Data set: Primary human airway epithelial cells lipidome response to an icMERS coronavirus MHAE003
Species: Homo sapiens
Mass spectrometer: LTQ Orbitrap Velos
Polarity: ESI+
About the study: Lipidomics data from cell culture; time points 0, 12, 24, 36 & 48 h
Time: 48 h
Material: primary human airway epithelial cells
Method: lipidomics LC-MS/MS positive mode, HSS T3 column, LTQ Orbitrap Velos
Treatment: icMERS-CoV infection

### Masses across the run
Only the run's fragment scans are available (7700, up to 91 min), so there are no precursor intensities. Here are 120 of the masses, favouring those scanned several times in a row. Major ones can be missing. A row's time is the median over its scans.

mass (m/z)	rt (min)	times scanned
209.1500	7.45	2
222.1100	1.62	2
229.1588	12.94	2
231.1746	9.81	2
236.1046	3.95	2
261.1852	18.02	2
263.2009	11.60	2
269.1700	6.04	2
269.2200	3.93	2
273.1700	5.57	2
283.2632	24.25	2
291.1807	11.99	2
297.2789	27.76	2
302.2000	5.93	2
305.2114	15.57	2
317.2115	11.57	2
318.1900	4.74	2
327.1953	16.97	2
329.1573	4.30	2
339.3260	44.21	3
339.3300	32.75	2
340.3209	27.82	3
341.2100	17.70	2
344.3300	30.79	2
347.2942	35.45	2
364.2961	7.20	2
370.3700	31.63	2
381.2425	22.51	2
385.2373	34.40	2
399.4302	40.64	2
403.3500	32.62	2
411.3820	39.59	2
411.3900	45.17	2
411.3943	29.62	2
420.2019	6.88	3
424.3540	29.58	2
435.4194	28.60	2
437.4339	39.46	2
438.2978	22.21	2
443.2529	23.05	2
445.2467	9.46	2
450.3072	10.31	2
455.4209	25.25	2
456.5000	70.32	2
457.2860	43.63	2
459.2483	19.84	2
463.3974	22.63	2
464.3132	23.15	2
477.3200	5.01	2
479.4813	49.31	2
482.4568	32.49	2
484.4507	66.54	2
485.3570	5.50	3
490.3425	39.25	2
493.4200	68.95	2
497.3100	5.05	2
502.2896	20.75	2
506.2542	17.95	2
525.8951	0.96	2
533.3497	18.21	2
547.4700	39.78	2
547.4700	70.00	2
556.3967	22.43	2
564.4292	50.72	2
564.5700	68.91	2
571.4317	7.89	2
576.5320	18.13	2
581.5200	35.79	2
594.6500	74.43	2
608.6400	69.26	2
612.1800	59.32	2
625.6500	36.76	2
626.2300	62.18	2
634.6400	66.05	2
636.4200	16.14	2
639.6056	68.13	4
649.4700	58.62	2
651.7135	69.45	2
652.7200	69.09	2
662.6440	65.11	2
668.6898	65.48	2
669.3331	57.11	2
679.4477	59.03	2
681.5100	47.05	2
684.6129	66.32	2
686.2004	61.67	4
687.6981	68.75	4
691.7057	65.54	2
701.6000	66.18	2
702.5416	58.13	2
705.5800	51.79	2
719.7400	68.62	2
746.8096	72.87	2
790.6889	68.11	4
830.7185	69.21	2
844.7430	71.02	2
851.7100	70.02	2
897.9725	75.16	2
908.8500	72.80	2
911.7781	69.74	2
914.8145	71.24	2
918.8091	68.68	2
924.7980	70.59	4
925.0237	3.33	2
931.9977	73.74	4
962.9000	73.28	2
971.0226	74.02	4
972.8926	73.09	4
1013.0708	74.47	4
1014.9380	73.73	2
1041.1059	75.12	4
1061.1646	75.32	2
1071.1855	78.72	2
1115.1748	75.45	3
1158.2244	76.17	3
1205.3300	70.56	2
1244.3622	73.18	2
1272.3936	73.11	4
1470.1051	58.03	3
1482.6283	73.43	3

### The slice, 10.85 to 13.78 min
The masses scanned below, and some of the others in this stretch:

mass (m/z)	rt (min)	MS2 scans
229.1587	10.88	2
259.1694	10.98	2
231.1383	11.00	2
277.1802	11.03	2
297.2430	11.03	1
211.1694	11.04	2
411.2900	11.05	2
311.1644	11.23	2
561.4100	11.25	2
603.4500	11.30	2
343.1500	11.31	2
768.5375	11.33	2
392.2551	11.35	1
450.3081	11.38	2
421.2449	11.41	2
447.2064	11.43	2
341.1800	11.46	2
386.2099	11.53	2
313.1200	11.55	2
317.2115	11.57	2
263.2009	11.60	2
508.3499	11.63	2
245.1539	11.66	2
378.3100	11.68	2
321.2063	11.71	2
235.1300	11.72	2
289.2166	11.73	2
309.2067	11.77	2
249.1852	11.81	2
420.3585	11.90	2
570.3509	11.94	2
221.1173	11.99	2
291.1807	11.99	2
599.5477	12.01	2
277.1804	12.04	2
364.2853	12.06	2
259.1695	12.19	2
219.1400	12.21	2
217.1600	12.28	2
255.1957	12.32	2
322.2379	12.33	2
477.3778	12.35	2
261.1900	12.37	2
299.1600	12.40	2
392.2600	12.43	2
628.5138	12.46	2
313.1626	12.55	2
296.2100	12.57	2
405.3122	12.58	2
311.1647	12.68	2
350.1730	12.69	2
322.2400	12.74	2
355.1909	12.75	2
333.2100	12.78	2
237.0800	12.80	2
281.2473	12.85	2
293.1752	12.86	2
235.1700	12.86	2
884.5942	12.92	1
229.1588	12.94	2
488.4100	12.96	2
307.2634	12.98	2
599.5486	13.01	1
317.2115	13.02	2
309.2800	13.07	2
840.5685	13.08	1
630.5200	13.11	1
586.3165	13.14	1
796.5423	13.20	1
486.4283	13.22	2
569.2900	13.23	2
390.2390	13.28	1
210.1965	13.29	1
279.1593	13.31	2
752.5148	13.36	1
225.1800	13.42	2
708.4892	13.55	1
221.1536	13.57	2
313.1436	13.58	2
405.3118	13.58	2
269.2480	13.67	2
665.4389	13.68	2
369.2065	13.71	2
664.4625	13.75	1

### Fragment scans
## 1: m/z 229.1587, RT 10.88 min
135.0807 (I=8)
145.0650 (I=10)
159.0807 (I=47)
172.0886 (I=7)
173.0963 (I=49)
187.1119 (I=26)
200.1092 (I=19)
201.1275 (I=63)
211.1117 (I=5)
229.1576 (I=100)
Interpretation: The ion is C16H21O+.
Peak formulas, by exact mass:
- 135.0807: C9H11O+ loss of C7H10
- 145.0650: C10H9O+ loss of C6H12
- 159.0807: C11H11O+ loss of C5H10
- 172.0886: C12H12O+•
- 173.0963: C12H13O+ loss of C4H8
- 187.1119: C13H15O+ loss of C3H6
- 201.1275: C14H17O+ loss of C2H4
- 229.1576: C16H21O+ precursor

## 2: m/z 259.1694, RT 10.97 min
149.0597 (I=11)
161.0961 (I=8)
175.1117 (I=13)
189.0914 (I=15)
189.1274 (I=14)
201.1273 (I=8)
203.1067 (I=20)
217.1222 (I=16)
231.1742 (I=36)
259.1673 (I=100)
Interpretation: The ion is C17H23O2+.
Peak formulas, by exact mass:
- 149.0597: C9H9O2+
- 161.0961: C11H13O+ loss of C6H10O
- 175.1117: C12H15O+ loss of C5H8O
- 189.0914: C12H13O2+ loss of C5H10
- 189.1274: C13H17O+ loss of C4H6O
- 201.1273: C14H17O+ loss of C3H6O
- 203.1067: C13H15O2+ loss of C4H8
- 217.1222: C14H17O2+ loss of C3H6
- 231.1742: C16H23O+ loss of CO
- 259.1673: C17H23O2+ precursor

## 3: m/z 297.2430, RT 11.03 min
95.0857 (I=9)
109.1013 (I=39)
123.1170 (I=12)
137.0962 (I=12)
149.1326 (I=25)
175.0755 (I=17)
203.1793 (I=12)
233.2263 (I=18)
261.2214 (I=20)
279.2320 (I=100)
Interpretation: The ion is C18H33O3+.
Peak formulas, by exact mass:
- 95.0857: C7H11+
- 109.1013: C8H13+
- 123.1170: C9H15+
- 137.0962: C9H13O+
- 149.1326: C11H17+
- 203.1793: C15H23+
- 233.2263: C17H29+ loss of CH2O2 + H2O
- 261.2214: C18H29O+ loss of 2 H2O
- 279.2320: C18H31O2+ loss of H2O

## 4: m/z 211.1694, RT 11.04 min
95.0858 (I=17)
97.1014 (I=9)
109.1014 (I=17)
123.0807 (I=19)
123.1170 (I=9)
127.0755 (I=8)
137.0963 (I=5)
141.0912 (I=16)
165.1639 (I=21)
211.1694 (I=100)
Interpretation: Likely formula C13H22O2 ([M+H]+, ion C13H23O2+).
Peak formulas, by exact mass:
- 95.0858: C7H11+
- 97.1014: C7H13+
- 109.1014: C8H13+
- 123.0807: C8H11O+ loss of C5H12O
- 123.1170: C9H15+ loss of C4H8O2
- 127.0755: C7H11O2+ loss of C6H12
- 137.0963: C9H13O+ loss of C4H10O
- 141.0912: C8H13O2+ loss of C5H10
- 165.1639: C12H21+ loss of CH2O2
- 211.1694: C13H23O2+ precursor
Chance of each structure for C13H22O2 [M+H]+:
- 2-heptyl-3,4-dimethyl-2H-furan-5-one, CCCCCCCC1OC(=O)C(C)=C1C 0.17
- 5-methyl-3-(5-methylheptyl)furan-2(5H)-one, CCC(C)CCCCC1=CC(C)OC1=O 0.04
- 3-nonylideneoxolan-2-one, CCCCCCCCC=C1CCOC1=O 0.03
- none of these 0.76

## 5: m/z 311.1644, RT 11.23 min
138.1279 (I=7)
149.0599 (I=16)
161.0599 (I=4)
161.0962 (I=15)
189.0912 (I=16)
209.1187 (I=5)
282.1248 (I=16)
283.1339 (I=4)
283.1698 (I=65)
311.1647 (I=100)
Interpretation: Likely formula C20H22O3 ([M+H]+, ion C20H23O3+).
Peak formulas, by exact mass:
- 149.0599: C9H9O2+
- 161.0599: C10H9O2+
- 161.0962: C11H13O+
- 189.0912: C12H13O2+
- 209.1187: C12H17O3+
- 282.1248: C18H18O3+•
- 283.1339: C18H19O3+ loss of C2H4
- 283.1698: C19H23O2+ loss of CO
- 311.1647: C20H23O3+ precursor

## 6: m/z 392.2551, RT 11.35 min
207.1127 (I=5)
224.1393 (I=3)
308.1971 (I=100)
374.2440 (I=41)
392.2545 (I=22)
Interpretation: Likely formula C21H33N3O4 ([M+H]+, ion C21H34N3O4+). Class: Benzene and substituted derivatives.
Peak formulas, by exact mass:
- 207.1127: C11H15N2O2+
- 308.1971: C16H26N3O3+ loss of C5H8O
- 374.2440: C21H32N3O3+ loss of H2O
- 392.2545: C21H34N3O4+ precursor
Chance of each structure for C21H33N3O4 [M+H]+:
- CC(C)(C)C(=O)Nc1cc(NC(=O)C(C)(C)C)c(O)c(NC(=O)C(C)(C)C)c1 (in silico) 0.04
- CC(C)CC(=O)Nc1cc(NC(=O)CC(C)C)c(O)c(NC(=O)CC(C)C)c1 (in silico) 0.04
- CCCCC(=O)Nc1cc(NC(=O)CCCC)c(O)c(NC(=O)CCCC)c1 (in silico) 0.03
- none of these 0.89

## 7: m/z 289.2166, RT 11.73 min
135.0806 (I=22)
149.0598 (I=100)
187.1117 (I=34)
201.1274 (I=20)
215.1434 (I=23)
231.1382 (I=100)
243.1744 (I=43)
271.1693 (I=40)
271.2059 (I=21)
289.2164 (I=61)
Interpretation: The ion is C19H29O2+.
Peak formulas, by exact mass:
- 135.0806: C9H11O+
- 149.0598: C9H9O2+
- 187.1117: C13H15O+
- 201.1274: C14H17O+ loss of C5H12O
- 215.1434: C15H19O+ loss of C4H10O
- 231.1382: C15H19O2+ loss of C4H10
- 243.1744: C17H23O+ loss of C2H6O
- 271.2059: C19H27O+ loss of H2O
- 289.2164: C19H29O2+ precursor

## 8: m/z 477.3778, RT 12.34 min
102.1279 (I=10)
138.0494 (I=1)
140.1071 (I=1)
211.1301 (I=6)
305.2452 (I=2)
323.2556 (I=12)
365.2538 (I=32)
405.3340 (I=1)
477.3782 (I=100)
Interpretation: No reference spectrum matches. Tentative formulas, best first: C27H49N4O3+ 0.20. Low-mass fragments fit 102.1279 C6H16N+.

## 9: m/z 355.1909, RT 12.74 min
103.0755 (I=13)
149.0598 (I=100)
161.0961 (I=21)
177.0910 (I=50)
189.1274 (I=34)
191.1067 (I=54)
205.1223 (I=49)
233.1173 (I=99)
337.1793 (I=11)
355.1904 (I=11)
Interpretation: The ion is C22H27O4+.
Peak formulas, by exact mass:
- 103.0755: C5H11O2+
- 149.0598: C9H9O2+
- 161.0961: C11H13O+
- 177.0910: C11H13O2+
- 189.1274: C13H17O+
- 191.1067: C12H15O2+
- 205.1223: C13H17O2+
- 233.1173: C14H17O3+
- 337.1793: C22H25O3+ loss of H2O
- 355.1904: C22H27O4+ precursor

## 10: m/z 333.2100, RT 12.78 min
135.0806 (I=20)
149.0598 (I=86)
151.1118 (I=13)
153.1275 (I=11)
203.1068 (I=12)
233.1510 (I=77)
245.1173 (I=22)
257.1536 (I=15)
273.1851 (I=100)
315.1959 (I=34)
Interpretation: Reads as calcium adduct ion (CaC16H36NOCl+).

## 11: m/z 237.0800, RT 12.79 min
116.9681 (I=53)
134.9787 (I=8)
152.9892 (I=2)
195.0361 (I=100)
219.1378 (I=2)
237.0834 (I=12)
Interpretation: Likely inorganic or metal-containing ion.

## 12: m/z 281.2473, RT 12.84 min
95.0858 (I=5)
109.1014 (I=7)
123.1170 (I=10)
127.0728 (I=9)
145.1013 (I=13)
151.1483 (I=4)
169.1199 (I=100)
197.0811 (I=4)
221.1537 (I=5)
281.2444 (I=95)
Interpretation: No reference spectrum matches. No formula scored well. Low-mass fragments fit 123.1170 C9H15+, 109.1014 C8H13+, 95.0858 C7H11+.

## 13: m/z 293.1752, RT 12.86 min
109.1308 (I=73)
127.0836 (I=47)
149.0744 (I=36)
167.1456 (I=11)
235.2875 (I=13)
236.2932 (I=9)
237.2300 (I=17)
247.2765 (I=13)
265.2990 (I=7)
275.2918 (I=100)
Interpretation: The ion is C17H25O4+. This scan alone may not settle the call. Much of the strong signal is not assigned to this ion.

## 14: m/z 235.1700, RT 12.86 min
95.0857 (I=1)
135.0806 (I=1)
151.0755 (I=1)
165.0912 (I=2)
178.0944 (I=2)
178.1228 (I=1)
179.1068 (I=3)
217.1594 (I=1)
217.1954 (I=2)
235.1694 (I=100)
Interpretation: Likely formula C15H22O2 ([M+H]+, ion C15H23O2+).
Peak formulas, by exact mass:
- 95.0857: C7H11+
- 135.0806: C9H11O+
- 151.0755: C9H11O2+ loss of C6H12
- 165.0912: C10H13O2+ loss of C5H10
- 179.1068: C11H15O2+ loss of C4H8
- 217.1594: C15H21O+ loss of H2O
- 235.1694: C15H23O2+ precursor

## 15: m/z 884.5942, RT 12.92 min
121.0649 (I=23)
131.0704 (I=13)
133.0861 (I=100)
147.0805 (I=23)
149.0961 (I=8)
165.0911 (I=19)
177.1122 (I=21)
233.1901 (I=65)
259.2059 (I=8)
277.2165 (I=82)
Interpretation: Likely formula C44H82O16 ([M+NH4]+, ion C44H86NO16+).
Peak formulas, by exact mass:
- 121.0649: C8H9O+
- 131.0704: C6H11O3+
- 133.0861: C6H13O3+
- 147.0805: C10H11O+
- 149.0961: C10H13O+
- 165.0911: C10H13O2+
- 177.1122: C8H17O4+
- 233.1901: C16H25O+
- 259.2059: C18H27O+
- 277.2165: C18H29O2+
Chance of each structure for C44H82O16 [M+NH4]+:
- CC(C)(C)CC(C)(C)c1ccc(OCCOCCOCCOCCOCCOCCOCCOCCOCCOCCOCCOCCOCCOCCOCCO)cc1 0.42
- CCCCCCCCc1ccc(OCCOCCOCCOCCOCCOCCOCCOCCOCCOCCOCCOCCOCCOCCOCCO)cc1 0.12
- none of these 0.46

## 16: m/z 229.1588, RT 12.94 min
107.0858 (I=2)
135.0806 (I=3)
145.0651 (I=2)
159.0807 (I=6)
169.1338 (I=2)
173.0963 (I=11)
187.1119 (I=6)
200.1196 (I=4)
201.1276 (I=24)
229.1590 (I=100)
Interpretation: The ion is C16H21O+.
Peak formulas, by exact mass:
- 107.0858: C8H11+
- 135.0806: C9H11O+ loss of C7H10
- 145.0651: C10H9O+ loss of C6H12
- 159.0807: C11H11O+ loss of C5H10
- 173.0963: C12H13O+ loss of C4H8
- 187.1119: C13H15O+ loss of C3H6
- 200.1196: C14H16O+•
- 201.1276: C14H17O+ loss of C2H4
- 229.1590: C16H21O+ precursor

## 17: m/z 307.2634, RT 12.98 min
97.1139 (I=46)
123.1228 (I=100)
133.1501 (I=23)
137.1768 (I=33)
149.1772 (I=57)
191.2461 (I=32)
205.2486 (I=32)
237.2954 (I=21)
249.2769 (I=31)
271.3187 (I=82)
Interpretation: Ion formula probably C20H35O2+. This scan alone may not settle the call. Much of the strong signal is not assigned to this ion.

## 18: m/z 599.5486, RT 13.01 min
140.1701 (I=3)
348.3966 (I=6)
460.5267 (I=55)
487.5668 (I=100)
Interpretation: Likely inorganic or metal-containing ion. This scan alone may not settle the call.

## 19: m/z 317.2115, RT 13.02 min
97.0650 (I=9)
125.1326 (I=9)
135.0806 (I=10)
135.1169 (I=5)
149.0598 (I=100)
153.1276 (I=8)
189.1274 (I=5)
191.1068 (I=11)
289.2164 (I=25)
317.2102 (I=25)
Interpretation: The ion is C20H29O3+.
Peak formulas, by exact mass:
- 97.0650: C6H9O+
- 125.1326: C9H17+
- 135.0806: C9H11O+
- 135.1169: C10H15+
- 149.0598: C9H9O2+
- 153.1276: C10H17O+
- 189.1274: C13H17O+
- 191.1068: C12H15O2+
- 289.2164: C19H29O2+ loss of CO
- 317.2102: C20H29O3+ precursor

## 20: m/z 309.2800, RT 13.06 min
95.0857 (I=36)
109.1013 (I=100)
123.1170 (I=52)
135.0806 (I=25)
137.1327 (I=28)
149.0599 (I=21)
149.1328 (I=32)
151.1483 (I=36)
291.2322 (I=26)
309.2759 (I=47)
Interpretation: Likely formula C20H36O2 ([M+H]+, ion C20H37O2+).
Peak formulas, by exact mass:
- 95.0857: C7H11+
- 109.1013: C8H13+
- 123.1170: C9H15+
- 135.0806: C9H11O+
- 137.1327: C10H17+
- 149.1328: C11H17+
- 151.1483: C11H19+
- 309.2759: C20H37O2+ precursor

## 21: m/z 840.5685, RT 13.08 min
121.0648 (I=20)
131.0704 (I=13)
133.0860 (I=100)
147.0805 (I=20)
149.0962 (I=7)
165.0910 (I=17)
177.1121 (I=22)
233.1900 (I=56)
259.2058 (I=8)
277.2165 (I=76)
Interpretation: Likely formula C42H78O15 ([M+NH4]+, ion C42H82NO15+).
Peak formulas, by exact mass:
- 121.0648: C8H9O+
- 131.0704: C6H11O3+
- 133.0860: C6H13O3+
- 147.0805: C10H11O+
- 149.0962: C10H13O+
- 165.0910: C10H13O2+
- 177.1121: C8H17O4+
- 233.1900: C16H25O+
- 259.2058: C18H27O+
- 277.2165: C18H29O2+
Chance of each structure for C42H78O15 [M+NH4]+:
- Triton X-100.14, CC(C)(C)CC(C)(C)c1ccc(OCCOCCOCCOCCOCCOCCOCCOCCOCCOCCOCCOCCOCCOCCO)cc1 0.45
- CCCCCCCCc1ccc(OCCOCCOCCOCCOCCOCCOCCOCCOCCOCCOCCOCCOCCOCCO)cc1 0.15
- none of these 0.40

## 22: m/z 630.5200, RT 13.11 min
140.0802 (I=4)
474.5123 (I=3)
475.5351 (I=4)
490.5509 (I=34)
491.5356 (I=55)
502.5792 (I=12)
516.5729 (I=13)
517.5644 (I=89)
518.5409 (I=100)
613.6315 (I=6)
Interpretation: Likely inorganic or metal-containing ion.

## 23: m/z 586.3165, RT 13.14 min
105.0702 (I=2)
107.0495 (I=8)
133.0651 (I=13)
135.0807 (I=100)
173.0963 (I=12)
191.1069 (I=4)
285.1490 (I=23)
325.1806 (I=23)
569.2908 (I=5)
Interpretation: [M+NH4]+ of C36H40O6; a weak lead is CC(C)(c1ccc(O)cc1)c1ccc(OCC(O)COc2ccc(C(C)(C)c3ccc(OCC4CO4)cc3)cc2)cc1 or something close to it. Class: Benzene and substituted derivatives.
Peak formulas, by exact mass:
- 107.0495: C7H7O+
- 133.0651: C9H9O+
- 135.0807: C9H11O+
- 173.0963: C12H13O+
- 191.1069: C12H15O2+
- 285.1490: C18H21O3+
- 325.1806: C21H25O3+
- 569.2908: C36H41O6+ loss of NH3
Chance of each structure for C36H40O6 [M+NH4]+:
- CC(C)(c1ccc(O)cc1)c1ccc(OCC(O)COc2ccc(C(C)(C)c3ccc(OCC4CO4)cc3)cc2)cc1 0.39
- CC1(C)c2ccc(cc2)OCC(O)COc2ccc(cc2)C(C)(C)c2ccc(cc2)OCC(O)COc2ccc1cc2 0.32
- none of these 0.29

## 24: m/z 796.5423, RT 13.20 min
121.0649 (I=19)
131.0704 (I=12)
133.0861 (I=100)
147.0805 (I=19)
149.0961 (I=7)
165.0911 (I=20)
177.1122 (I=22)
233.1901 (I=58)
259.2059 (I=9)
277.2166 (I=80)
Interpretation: Likely formula C40H74O14 ([M+NH4]+, ion C40H78NO14+).
Peak formulas, by exact mass:
- 121.0649: C8H9O+
- 131.0704: C6H11O3+
- 133.0861: C6H13O3+
- 147.0805: C10H11O+
- 149.0961: C10H13O+
- 165.0911: C10H13O2+
- 177.1122: C8H17O4+
- 233.1901: C16H25O+
- 259.2059: C18H27O+
- 277.2166: C18H29O2+
Chance of each structure for C40H74O14 [M+NH4]+:
- Triton X-100.13, CC(C)(C)CC(C)(C)c1ccc(OCCOCCOCCOCCOCCOCCOCCOCCOCCOCCOCCOCCOCCO)cc1 0.46
- CCCCCCCCc1ccc(OCCOCCOCCOCCOCCOCCOCCOCCOCCOCCOCCOCCOCCO)cc1 0.13
- none of these 0.41

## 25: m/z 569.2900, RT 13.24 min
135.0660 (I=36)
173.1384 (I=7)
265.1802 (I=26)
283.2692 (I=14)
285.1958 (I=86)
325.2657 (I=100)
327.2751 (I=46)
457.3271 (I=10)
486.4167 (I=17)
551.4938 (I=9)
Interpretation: Ion formula probably C36H41O6+. This scan alone may not settle the call. Much of the strong signal is not assigned to this ion.

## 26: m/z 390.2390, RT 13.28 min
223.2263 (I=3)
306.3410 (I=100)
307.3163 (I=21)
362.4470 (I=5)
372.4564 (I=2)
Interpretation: Ion formula probably C21H32N3O4+. This scan alone may not settle the call. Much of the strong signal is not assigned to this ion.

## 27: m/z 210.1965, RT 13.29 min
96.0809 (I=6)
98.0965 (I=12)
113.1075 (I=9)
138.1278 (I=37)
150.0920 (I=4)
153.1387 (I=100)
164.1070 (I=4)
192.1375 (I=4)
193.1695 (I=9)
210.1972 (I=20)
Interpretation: Likely formula C12H23N3 ([M+H]+, ion C12H24N3+).
Peak formulas, by exact mass:
- 96.0809: C6H10N+
- 98.0965: C6H12N+
- 113.1075: C6H13N2+ loss of C6H11N
- 138.1278: C9H16N+ loss of C3H8N2
- 153.1387: C9H17N2+ loss of C3H7N
- 193.1695: C12H21N2+ loss of NH3
- 210.1972: C12H24N3+ precursor

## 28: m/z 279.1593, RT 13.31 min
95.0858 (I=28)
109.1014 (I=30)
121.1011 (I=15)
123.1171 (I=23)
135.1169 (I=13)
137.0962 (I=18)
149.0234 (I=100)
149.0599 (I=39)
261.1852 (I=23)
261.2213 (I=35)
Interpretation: Likely formula C16H22O4 ([M+H]+, ion C16H23O4+). Class: Benzene and substituted derivatives.
Peak formulas, by exact mass:
- 95.0858: C7H11+
- 109.1014: C8H13+
- 121.1011: C9H13+
- 123.1171: C9H15+
- 135.1169: C10H15+
- 137.0962: C9H13O+
- 149.0234: C8H5O3+
- 149.0599: C9H9O2+
Chance of each structure for C16H22O4 [M+H]+:
- Dibutyl phthalate, CCCCOC(=O)c1ccccc1C(=O)OCCCC 0.17
- Diisobutyl phthalate, CC(C)COC(=O)c1ccccc1C(=O)OCC(C)C 0.09
- Octyl hydrogen phthalate, CCCCCCCCOC(=O)c1ccccc1C(=O)O 0.06
- none of these 0.68

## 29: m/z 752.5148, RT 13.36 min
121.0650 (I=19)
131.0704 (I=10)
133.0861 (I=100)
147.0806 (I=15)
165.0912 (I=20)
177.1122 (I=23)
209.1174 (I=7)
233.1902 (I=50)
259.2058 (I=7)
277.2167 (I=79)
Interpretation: [M+NH4]+ of C38H70O13; a weak lead is CC(C)(C)CC(C)(C)c1ccc(OCCOCCOCCOCCOCCOCCOCCOCCOCCOCCOCCOCCO)cc1 or something close to it.
Peak formulas, by exact mass:
- 121.0650: C8H9O+
- 131.0704: C6H11O3+
- 133.0861: C6H13O3+
- 147.0806: C10H11O+
- 165.0912: C10H13O2+
- 177.1122: C8H17O4+
- 209.1174: C12H17O3+
- 233.1902: C16H25O+
- 259.2058: C18H27O+
- 277.2167: C18H29O2+
Chance of each structure for C38H70O13 [M+NH4]+:
- CC(C)(C)CC(C)(C)c1ccc(OCCOCCOCCOCCOCCOCCOCCOCCOCCOCCOCCOCCO)cc1 0.42
- CCCCCCCCc1ccc(OCCOCCOCCOCCOCCOCCOCCOCCOCCOCCOCCOCCO)cc1 0.17
- none of these 0.41

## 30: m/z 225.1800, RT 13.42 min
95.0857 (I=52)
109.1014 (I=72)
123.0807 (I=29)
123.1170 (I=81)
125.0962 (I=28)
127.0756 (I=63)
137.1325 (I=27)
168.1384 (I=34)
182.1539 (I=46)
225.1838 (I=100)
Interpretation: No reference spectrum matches. No formula scored well.

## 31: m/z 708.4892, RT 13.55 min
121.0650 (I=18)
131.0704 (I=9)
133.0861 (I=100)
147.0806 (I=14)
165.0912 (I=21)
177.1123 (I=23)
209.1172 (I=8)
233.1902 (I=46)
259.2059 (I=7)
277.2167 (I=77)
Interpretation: Likely formula C36H66O12 ([M+NH4]+, ion C36H70NO12+).
Peak formulas, by exact mass:
- 121.0650: C8H9O+
- 131.0704: C6H11O3+
- 133.0861: C6H13O3+
- 147.0806: C10H11O+
- 165.0912: C10H13O2+
- 177.1123: C8H17O4+
- 209.1172: C12H17O3+
- 233.1902: C16H25O+
- 259.2059: C18H27O+
- 277.2167: C18H29O2+
Chance of each structure for C36H66O12 [M+NH4]+:
- Octoxynol-11, CC(C)(C)CC(C)(C)c1ccc(OCCOCCOCCOCCOCCOCCOCCOCCOCCOCCOCCO)cc1 0.44
- CCCCCCCCc1ccc(OCCOCCOCCOCCOCCOCCOCCOCCOCCOCCOCCO)cc1 0.20
- none of these 0.36

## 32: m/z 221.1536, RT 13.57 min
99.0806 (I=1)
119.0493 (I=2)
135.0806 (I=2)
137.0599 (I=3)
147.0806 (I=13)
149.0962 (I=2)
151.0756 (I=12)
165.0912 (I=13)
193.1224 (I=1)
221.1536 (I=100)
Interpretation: The ion is C14H21O2+. Class: Organooxygen compounds.
Peak formulas, by exact mass:
- 99.0806: C6H11O+
- 119.0493: C8H7O+
- 135.0806: C9H11O+ loss of C5H10O
- 137.0599: C8H9O2+ loss of C6H12
- 147.0806: C10H11O+ loss of C4H10O
- 149.0962: C10H13O+ loss of C4H8O
- 151.0756: C9H11O2+ loss of C5H10
- 165.0912: C10H13O2+ loss of C4H8
- 193.1224: C12H17O2+ loss of C2H4
- 221.1536: C14H21O2+ precursor

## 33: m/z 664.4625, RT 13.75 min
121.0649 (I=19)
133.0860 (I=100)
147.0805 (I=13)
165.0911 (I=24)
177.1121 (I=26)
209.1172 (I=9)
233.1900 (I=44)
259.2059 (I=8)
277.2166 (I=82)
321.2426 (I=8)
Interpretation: Likely formula C34H62O11 ([M+NH4]+, ion C34H66NO11+). Class: Benzene and substituted derivatives.
Peak formulas, by exact mass:
- 121.0649: C8H9O+
- 133.0860: C6H13O3+
- 147.0805: C10H11O+
- 165.0911: C10H13O2+
- 177.1121: C8H17O4+
- 209.1172: C12H17O3+
- 233.1900: C16H25O+
- 259.2059: C18H27O+
- 277.2166: C18H29O2+
- 321.2426: C20H33O3+
Chance of each structure for C34H62O11 [M+NH4]+:
- Oxtoxynol-10, CC(C)(C)CC(C)(C)c1ccc(OCCOCCOCCOCCOCCOCCOCCOCCOCCOCCO)cc1 0.47
- CCCCCCCCc1ccc(OCCOCCOCCOCCOCCOCCOCCOCCOCCOCCO)cc1 0.09
- CCCCCC(C)(C)c1ccc(OCCOCCOCCOCCOCCOCCOCCOCCOCCOCCO)cc1 0.03
- none of these 0.41

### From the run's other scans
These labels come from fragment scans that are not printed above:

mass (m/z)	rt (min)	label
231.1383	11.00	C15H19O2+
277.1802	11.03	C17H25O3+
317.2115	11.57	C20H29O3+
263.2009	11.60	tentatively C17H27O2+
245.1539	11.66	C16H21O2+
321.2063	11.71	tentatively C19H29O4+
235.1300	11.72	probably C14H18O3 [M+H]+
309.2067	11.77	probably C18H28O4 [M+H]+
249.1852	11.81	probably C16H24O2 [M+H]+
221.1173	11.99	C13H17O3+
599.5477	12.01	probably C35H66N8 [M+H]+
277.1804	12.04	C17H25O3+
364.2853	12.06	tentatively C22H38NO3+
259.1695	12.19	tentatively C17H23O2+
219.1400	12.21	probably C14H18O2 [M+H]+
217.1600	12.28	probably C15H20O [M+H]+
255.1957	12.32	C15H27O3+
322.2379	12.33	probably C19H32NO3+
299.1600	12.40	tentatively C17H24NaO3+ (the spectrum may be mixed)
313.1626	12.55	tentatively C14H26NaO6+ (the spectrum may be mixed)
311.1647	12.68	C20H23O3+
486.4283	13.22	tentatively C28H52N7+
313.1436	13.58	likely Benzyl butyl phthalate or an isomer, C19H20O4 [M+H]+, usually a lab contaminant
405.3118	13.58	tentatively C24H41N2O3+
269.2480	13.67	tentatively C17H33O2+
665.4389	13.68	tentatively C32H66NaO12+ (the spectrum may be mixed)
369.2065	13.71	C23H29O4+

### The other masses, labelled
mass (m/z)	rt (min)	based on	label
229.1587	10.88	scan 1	C16H21O+
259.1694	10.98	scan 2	C17H23O2+
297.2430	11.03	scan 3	C18H33O3+
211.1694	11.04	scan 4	probably C13H22O2 [M+H]+
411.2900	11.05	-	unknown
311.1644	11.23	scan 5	probably C20H22O3 [M+H]+
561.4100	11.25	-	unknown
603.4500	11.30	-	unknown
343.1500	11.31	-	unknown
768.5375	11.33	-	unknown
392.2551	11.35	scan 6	probably C21H33N3O4 [M+H]+
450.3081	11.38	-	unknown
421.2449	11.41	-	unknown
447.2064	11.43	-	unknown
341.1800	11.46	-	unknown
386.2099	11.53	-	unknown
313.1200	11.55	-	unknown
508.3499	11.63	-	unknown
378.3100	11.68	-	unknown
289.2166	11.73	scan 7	C19H29O2+
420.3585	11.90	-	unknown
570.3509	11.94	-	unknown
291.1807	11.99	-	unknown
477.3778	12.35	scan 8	unknown
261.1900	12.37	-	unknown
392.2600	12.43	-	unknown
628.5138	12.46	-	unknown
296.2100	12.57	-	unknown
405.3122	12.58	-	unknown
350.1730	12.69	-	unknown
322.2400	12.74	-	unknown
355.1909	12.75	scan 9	C22H27O4+
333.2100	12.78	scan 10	probably a calcium adduct ion
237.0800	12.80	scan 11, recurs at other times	probably an inorganic or metal-containing ion (perhaps background, or a peak's tail)
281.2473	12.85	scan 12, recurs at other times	unknown (perhaps background, or a peak's tail)
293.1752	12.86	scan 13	probably C17H25O4+ (the spectrum may be mixed)
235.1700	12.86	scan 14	probably C15H22O2 [M+H]+
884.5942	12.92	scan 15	probably C44H82O16 [M+NH4]+
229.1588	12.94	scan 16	C16H21O+
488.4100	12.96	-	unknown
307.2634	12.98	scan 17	tentatively C20H35O2+ (the spectrum may be mixed)
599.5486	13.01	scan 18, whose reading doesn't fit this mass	unknown
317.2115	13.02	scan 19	C20H29O3+
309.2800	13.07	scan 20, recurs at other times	probably C20H36O2 [M+H]+ (perhaps background, or a peak's tail)
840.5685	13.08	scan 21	probably C42H78O15 [M+NH4]+
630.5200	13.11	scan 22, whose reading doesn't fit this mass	unknown
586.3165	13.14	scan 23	tentatively CC(C)(c1ccc(O)cc1)c1ccc(OCC(O)COc2ccc(C(C)(C)c3ccc(OCC4CO4)cc3)cc2)cc1 or an isomer, C36H40O6 [M+NH4]+, usually a lab contaminant
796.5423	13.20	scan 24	probably C40H74O14 [M+NH4]+
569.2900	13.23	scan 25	tentatively C36H41O6+ (the spectrum may be mixed)
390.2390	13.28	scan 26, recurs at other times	tentatively C21H32N3O4+ (the spectrum may be mixed) (perhaps background, or a peak's tail)
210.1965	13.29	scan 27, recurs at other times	probably C12H23N3 [M+H]+ (perhaps background, or a peak's tail)
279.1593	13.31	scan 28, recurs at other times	probably C16H22O4 [M+H]+ (perhaps background, or a peak's tail)
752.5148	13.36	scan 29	tentatively CC(C)(C)CC(C)(C)c1ccc(OCCOCCOCCOCCOCCOCCOCCOCCOCCOCCOCCOCCO)cc1 or an isomer, C38H70O13 [M+NH4]+, usually a lab contaminant
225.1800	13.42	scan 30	unknown
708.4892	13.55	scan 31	probably C36H66O12 [M+NH4]+
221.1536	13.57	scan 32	C14H21O2+
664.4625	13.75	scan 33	probably C34H62O11 [M+NH4]+